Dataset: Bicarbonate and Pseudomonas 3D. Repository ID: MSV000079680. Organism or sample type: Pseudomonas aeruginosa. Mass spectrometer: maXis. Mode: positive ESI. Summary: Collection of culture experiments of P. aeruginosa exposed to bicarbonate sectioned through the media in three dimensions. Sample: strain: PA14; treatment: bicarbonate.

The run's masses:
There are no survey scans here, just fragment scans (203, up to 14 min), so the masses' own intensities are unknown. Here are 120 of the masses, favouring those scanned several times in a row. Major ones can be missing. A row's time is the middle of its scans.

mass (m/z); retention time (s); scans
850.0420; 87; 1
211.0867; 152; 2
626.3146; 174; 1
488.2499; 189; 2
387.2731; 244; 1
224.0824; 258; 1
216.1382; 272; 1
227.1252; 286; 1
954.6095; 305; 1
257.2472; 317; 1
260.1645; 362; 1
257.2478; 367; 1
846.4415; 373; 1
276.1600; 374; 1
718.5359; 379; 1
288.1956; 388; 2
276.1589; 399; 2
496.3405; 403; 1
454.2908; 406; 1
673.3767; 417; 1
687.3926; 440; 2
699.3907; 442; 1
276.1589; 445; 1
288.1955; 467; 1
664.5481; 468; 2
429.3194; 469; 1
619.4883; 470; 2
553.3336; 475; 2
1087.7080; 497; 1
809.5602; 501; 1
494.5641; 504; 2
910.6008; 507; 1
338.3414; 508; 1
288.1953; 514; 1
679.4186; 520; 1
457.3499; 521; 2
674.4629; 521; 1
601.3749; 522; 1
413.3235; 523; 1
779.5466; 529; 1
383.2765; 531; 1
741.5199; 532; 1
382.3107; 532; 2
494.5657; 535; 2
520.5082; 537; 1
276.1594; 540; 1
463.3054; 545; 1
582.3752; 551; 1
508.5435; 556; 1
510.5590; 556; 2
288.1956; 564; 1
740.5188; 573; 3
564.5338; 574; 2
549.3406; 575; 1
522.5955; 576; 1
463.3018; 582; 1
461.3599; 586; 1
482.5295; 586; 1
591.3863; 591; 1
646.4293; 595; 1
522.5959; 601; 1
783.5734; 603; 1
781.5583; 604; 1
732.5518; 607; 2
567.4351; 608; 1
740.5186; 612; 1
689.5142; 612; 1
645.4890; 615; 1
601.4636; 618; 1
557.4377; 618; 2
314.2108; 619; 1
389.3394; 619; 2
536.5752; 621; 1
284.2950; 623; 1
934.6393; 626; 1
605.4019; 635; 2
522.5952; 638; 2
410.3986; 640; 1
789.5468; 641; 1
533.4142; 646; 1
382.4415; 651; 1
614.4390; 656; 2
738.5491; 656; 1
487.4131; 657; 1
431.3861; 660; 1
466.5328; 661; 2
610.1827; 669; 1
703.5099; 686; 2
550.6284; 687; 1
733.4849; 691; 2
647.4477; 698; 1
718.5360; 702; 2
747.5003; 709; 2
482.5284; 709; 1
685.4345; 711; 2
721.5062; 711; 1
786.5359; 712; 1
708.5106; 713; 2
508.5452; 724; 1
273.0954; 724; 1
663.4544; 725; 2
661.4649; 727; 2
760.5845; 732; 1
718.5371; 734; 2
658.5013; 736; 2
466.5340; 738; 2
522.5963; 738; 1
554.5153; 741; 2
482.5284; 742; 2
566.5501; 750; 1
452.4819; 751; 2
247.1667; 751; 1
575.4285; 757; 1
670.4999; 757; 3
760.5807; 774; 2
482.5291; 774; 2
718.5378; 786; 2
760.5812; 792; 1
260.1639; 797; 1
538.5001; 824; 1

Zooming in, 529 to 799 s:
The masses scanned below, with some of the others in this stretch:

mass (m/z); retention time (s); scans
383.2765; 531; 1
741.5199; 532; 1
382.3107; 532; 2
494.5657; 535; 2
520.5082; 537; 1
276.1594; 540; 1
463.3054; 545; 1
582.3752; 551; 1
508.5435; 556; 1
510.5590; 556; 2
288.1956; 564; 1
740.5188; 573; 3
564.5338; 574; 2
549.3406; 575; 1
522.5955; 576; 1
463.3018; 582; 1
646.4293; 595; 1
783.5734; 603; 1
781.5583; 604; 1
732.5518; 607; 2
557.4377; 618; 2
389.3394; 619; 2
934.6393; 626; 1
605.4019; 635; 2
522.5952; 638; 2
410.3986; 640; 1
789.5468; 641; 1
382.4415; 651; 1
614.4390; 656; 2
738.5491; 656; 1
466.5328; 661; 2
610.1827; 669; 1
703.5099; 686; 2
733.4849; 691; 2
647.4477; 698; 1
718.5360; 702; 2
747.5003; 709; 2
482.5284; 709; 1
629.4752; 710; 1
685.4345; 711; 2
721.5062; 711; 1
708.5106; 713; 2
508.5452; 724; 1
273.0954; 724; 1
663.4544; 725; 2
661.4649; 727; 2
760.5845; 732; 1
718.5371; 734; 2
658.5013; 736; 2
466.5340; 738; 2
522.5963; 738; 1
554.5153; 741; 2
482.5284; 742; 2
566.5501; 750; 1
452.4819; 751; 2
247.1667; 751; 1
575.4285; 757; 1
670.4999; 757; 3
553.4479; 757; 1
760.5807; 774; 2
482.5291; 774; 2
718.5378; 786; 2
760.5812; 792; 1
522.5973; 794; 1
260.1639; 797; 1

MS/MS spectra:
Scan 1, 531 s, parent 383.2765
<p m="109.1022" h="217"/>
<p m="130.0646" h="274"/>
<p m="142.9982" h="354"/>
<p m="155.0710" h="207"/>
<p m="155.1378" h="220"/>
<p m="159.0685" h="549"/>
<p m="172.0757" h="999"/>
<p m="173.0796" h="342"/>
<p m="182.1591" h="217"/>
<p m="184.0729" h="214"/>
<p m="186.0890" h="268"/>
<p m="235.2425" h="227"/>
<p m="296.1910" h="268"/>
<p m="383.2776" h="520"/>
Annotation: Small ions: 142.9982 C5H3O5+, 130.0646 C9H8N+, 109.1022 C8H13+. Commonly read as 130.0646 (indole methylene), though other structures fit. No formula scored well. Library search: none.

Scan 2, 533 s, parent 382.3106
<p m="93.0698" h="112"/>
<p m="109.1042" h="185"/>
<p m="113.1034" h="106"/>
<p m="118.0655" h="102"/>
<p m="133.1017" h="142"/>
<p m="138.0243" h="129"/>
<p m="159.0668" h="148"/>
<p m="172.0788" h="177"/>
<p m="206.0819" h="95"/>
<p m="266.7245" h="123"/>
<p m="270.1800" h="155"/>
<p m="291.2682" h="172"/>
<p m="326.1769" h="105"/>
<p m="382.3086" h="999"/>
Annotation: Ion formula C26H40NO+; adduct and structure open. This scan alone may not settle the call.

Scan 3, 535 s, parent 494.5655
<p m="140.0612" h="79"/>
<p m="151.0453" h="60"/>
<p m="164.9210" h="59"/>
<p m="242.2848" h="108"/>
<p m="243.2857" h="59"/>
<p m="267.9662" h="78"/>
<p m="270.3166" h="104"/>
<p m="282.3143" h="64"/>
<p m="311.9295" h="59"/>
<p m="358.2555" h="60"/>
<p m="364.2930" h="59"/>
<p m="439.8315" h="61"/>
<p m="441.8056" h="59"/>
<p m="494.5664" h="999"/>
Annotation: Tentative composition C34H72N+.

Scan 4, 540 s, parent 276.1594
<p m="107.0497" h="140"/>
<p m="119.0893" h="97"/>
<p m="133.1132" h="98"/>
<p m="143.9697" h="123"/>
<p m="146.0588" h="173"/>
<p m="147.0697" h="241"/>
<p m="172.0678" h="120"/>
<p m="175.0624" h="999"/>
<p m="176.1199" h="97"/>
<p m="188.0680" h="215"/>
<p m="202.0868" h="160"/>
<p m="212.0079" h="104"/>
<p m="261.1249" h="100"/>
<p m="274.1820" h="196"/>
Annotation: Likely formula C16H21NO3 ([M+H]+, ion C16H22NO3+).
Annotated peaks:
- 107.0497: C7H7O+ (loss of C9H15NO2)
- 146.0588: C9H8NO+ (loss of C7H14O2)
- 175.0624: C10H9NO2+•
- 202.0868: C12H12NO2+ (loss of C4H10O)

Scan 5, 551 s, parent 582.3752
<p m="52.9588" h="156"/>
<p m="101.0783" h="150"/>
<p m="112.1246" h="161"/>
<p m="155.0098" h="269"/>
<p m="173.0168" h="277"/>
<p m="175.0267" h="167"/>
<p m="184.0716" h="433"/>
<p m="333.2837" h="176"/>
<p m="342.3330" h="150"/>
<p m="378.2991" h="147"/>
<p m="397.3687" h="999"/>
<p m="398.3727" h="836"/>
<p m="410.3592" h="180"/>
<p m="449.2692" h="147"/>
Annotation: A weak lead: PS O-22:0, C28H56NO9P, [M+H]+. This scan alone may not settle the call.
Annotated peaks:
- 155.0098: C3H8O5P+
- 175.0267: C9H5NO3+•
- 184.0716: C5H15NO4P+
- 397.3687: C25H49O3+ (loss of C3H8NO6P)
- 410.3592: C25H48NO3+ (loss of C3H9O6P)
- 449.2692: C25H40NO4P+•

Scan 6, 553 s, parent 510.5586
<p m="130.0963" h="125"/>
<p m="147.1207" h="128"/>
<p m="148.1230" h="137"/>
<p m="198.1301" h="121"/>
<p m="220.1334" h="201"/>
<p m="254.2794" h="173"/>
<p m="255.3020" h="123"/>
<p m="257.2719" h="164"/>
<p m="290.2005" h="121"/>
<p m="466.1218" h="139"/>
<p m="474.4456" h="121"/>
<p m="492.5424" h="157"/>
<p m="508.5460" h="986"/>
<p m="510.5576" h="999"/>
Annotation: Tentative composition C34H72NO+. This scan alone may not settle the call.

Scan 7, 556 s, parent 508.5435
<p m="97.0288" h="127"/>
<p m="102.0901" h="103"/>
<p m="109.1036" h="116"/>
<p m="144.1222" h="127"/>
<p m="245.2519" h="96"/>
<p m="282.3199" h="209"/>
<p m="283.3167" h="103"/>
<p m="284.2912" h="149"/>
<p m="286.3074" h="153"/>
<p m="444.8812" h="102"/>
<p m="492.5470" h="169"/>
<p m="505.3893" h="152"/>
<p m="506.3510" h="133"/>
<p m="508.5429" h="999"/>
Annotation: Tentative composition C34H70NO+. This scan alone may not settle the call. Some main peaks are unassigned, so the spectrum may be mixed.

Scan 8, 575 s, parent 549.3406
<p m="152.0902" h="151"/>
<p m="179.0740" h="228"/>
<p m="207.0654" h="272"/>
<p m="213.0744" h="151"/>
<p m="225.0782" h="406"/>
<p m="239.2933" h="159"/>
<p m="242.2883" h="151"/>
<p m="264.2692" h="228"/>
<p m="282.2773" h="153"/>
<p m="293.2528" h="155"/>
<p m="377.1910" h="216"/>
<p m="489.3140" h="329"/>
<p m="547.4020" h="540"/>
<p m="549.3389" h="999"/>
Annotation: Tentative composition C29H50NaO8+. This scan alone may not settle the call. Some main peaks are unassigned, so the spectrum may be mixed.

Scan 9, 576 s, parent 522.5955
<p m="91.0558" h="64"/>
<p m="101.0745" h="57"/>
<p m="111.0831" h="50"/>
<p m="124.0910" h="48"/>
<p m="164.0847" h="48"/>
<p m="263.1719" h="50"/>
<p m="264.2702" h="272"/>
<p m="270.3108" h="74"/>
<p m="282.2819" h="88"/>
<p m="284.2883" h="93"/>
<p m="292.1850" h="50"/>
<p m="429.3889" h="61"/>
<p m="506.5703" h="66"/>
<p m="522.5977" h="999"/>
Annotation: Tentative composition C36H76N+. This scan alone may not settle the call.

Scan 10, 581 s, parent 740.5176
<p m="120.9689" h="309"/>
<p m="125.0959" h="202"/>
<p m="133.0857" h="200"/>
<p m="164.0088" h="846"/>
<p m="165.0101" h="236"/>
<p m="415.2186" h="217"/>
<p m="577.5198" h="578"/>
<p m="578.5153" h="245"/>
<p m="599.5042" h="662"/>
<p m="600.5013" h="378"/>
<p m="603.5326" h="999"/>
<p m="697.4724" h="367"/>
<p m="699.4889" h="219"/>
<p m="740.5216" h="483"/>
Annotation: A weak lead: PE 36:4, C41H74NO8P, [M+H]+. This scan alone may not settle the call.
Annotated peaks:
- 120.9689: C2H2O4P+
- 125.0959: C8H13O+
- 577.5198: C37H69O4+ (loss of C4H6NO4P)
- 578.5153: C36H68NO4+ (loss of C5H7O4P)
- 599.5042: C39H67O4+ (loss of C2H8NO4P)
- 603.5326: C39H71O4+ (loss of C2H4NO4P)
- 740.5216: C41H75NO8P+ (precursor)

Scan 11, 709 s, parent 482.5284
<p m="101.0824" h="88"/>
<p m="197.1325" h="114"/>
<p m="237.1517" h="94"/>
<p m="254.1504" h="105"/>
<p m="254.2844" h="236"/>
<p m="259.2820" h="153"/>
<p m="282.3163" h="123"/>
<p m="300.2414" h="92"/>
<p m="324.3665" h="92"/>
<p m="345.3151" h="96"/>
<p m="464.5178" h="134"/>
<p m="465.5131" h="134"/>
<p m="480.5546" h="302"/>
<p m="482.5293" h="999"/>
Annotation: Ion formula C32H68NO+; adduct and structure open. This scan alone may not settle the call.

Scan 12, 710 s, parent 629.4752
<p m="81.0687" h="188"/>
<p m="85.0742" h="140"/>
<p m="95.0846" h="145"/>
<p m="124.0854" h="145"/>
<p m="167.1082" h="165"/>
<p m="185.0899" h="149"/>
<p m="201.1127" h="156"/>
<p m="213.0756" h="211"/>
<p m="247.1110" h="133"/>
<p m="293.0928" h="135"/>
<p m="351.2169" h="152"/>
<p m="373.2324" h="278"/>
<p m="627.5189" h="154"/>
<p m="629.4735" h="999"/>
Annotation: Tentative composition C37H66NaO6+. The call may need more than this one scan.

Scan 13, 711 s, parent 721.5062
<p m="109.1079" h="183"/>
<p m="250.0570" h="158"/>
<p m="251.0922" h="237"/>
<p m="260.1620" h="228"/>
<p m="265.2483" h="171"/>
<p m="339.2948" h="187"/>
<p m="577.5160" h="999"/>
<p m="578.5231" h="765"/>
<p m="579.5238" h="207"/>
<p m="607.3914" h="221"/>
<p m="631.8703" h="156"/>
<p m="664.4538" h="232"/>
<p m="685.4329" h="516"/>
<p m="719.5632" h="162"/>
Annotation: No formula scored well. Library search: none.

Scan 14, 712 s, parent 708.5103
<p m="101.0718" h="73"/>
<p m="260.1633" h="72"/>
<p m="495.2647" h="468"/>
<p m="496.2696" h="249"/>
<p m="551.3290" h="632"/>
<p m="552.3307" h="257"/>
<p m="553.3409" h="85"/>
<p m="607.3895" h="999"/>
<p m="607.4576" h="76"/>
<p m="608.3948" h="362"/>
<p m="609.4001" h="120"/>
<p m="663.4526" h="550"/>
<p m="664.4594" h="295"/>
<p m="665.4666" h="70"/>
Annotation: Losses from the precursor: C2H7N to 663.4526. Small ions: 101.0718 C4H9N2O+. No formula scored well. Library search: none.

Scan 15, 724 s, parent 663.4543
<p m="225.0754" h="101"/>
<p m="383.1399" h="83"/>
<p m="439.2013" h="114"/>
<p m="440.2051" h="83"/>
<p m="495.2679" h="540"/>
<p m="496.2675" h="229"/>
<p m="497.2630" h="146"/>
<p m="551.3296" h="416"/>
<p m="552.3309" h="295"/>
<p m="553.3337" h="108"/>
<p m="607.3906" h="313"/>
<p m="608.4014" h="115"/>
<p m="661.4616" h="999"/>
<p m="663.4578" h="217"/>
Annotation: Ion formula C42H64O4P+; adduct and structure open.

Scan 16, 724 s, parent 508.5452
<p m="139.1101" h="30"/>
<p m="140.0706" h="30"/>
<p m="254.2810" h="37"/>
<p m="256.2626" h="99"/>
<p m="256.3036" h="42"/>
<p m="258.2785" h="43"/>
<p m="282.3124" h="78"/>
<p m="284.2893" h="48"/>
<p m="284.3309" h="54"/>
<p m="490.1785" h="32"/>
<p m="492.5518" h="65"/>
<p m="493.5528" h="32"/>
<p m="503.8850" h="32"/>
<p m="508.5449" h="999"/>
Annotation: Tentative composition C34H70NO+.

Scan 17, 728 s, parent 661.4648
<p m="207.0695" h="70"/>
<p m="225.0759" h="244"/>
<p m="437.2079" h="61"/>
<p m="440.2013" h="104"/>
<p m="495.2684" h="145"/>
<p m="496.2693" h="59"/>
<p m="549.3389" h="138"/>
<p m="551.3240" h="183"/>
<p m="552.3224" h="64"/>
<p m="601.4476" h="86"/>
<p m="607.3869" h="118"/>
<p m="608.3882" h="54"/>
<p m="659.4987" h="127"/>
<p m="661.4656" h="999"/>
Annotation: Tentative composition C37H66NaO8+. This ion alone may not settle the call.

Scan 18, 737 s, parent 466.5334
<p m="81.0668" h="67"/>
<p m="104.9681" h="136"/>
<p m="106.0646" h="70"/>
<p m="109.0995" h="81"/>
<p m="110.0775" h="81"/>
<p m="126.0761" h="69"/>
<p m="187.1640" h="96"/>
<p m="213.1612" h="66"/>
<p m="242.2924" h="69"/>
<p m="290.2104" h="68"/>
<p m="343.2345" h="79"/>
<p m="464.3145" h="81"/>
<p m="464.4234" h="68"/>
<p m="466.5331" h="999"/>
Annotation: Tentative composition C32H68N+. This scan alone may not settle the call.

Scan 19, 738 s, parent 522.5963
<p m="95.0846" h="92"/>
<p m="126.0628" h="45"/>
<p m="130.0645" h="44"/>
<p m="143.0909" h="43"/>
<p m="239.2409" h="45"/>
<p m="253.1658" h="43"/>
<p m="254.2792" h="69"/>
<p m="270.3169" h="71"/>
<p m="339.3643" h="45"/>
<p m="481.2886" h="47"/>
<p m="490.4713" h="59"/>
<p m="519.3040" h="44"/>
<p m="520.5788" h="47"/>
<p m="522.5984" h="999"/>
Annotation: Tentative composition C36H76N+.

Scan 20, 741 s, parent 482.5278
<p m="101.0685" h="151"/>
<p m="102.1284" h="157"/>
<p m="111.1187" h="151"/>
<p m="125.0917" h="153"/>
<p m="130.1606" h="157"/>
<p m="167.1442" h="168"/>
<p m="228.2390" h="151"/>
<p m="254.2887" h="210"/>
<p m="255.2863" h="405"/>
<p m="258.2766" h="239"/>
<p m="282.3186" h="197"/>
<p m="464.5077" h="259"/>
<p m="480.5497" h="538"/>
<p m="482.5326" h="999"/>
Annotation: Tentative composition C32H68NO+. This scan alone may not settle the call. Some main peaks are unassigned, so the spectrum may be mixed.

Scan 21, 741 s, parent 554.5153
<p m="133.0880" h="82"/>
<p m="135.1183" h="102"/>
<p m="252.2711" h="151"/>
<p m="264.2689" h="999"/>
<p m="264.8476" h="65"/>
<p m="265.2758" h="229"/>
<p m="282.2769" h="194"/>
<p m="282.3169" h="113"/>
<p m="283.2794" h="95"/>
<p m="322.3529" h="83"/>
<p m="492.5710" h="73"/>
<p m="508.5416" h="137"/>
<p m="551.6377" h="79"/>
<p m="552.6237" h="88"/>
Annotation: Probably Cer 34:1;O3, C34H67NO4, as [M+H]+.
Annotated peaks:
- 264.2689: C18H34N+
- 282.2769: C18H36NO+
- 282.3169: C19H40N+

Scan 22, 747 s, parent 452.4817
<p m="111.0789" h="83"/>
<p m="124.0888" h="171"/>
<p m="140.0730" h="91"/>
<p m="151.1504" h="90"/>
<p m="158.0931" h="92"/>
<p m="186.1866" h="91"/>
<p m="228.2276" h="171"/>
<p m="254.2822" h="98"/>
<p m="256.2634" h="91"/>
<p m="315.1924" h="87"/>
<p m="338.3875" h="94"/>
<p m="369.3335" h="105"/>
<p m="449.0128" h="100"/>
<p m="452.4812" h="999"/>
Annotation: Tentative composition C30H62NO+. This scan alone may not settle the call.

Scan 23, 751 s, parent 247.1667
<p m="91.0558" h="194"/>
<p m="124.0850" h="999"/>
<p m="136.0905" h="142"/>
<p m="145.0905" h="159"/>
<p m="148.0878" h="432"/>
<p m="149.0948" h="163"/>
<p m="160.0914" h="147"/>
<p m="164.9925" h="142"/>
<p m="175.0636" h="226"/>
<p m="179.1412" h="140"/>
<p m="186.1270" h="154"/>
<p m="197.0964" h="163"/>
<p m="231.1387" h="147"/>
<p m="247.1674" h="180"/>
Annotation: Tentative composition C12H19N6+. This scan alone may not settle the call. Some main peaks are unassigned, so the spectrum may be mixed.

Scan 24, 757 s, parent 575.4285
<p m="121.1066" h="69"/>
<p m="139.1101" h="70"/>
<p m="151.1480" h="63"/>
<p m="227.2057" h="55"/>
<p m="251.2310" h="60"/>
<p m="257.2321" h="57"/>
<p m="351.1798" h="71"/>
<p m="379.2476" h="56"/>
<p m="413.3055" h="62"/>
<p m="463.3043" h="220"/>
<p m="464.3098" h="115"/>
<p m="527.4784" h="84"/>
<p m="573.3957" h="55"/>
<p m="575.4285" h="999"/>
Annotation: Tentative composition C33H60NaO6+. This scan alone may not settle the call.

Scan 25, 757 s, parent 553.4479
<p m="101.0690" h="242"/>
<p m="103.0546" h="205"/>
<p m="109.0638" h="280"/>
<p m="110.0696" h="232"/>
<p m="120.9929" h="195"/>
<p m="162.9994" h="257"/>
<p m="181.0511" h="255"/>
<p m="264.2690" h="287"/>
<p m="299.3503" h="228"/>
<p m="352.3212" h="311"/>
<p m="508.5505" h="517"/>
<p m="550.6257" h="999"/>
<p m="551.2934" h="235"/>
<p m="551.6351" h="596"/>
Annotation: Tentative composition C33H61O6+. This scan alone may not settle the call. Some main peaks are unassigned, so the spectrum may be mixed.

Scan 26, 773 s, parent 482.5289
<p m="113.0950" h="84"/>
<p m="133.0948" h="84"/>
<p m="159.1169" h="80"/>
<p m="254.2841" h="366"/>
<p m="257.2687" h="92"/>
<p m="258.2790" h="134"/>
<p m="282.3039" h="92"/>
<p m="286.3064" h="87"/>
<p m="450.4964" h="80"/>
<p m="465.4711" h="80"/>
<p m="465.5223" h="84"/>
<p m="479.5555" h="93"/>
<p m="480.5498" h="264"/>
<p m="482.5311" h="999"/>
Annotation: Ion formula C32H68NO+; adduct and structure open. This scan alone may not settle the call.

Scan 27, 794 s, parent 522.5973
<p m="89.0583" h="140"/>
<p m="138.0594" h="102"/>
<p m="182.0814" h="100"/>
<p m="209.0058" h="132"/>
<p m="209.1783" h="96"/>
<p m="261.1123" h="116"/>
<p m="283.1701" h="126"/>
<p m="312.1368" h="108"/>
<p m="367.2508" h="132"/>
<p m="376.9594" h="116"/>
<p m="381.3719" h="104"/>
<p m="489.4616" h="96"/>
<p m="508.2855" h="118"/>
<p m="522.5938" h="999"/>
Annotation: Tentative composition C36H76N+.

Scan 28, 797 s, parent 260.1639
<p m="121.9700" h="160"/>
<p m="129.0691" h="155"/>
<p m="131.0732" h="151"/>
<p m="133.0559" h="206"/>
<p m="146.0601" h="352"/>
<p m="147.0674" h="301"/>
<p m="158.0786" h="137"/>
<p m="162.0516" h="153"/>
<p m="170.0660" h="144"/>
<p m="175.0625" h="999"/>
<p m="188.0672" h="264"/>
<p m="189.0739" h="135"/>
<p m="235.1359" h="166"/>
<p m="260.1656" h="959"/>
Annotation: [M+H]+ of C16H21NO2; a weak lead is 2-heptyl-3-hydroxy-4(1H)-Quinolone, CCCCCCCc1nc2ccccc2c(O)c1O or something close to it.

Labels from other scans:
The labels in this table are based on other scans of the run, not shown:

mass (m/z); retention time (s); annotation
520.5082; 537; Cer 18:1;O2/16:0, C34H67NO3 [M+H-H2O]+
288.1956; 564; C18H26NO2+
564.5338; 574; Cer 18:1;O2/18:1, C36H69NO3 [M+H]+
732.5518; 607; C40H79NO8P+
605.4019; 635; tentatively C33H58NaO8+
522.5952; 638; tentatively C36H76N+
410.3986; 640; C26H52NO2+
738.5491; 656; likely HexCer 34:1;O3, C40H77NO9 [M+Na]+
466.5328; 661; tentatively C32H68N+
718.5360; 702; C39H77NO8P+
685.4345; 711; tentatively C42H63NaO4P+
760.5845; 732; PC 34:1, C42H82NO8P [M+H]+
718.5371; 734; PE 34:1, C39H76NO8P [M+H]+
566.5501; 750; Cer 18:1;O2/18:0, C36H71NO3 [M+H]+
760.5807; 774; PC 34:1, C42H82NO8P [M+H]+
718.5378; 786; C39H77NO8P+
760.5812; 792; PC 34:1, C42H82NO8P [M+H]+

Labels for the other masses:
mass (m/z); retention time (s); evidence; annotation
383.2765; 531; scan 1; not assigned
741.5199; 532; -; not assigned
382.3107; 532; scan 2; probably C26H40NO+
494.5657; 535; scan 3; tentatively C34H72N+
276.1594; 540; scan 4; probably C16H21NO3 [M+H]+
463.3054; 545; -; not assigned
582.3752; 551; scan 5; tentatively PS O-22:0, C28H56NO9P [M+H]+
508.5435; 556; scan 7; tentatively C34H70NO+ (the spectrum may be mixed)
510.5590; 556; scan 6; tentatively C34H72NO+
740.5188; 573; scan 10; tentatively PE 36:4, C41H74NO8P [M+H]+
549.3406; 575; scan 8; tentatively C29H50NaO8+ (the spectrum may be mixed)
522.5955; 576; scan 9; tentatively C36H76N+
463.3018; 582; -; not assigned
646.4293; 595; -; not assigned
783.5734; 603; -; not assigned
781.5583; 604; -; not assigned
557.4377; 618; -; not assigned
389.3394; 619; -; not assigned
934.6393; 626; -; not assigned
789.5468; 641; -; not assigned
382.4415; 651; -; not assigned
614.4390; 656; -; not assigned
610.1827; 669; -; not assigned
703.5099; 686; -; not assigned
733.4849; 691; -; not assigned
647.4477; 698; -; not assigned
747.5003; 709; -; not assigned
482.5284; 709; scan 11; probably C32H68NO+
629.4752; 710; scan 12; tentatively C37H66NaO6+
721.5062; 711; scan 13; not assigned
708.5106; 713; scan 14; not assigned
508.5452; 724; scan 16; tentatively C34H70NO+
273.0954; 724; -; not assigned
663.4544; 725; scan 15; probably C42H64O4P+
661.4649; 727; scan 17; tentatively C37H66NaO8+
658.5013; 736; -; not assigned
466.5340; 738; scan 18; tentatively C32H68N+
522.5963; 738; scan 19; tentatively C36H76N+
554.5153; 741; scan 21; likely Cer 34:1;O3, C34H67NO4 [M+H]+
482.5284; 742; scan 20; tentatively C32H68NO+ (the spectrum may be mixed)
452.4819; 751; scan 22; tentatively C30H62NO+
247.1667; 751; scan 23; tentatively C12H19N6+ (the spectrum may be mixed)
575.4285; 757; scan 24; tentatively C33H60NaO6+
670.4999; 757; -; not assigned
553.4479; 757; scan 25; tentatively C33H61O6+ (the spectrum may be mixed)
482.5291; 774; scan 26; probably C32H68NO+
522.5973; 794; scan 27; tentatively C36H76N+
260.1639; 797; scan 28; tentatively 2-heptyl-3-hydroxy-4(1H)-Quinolone or an isomer, C16H21NO2 [M+H]+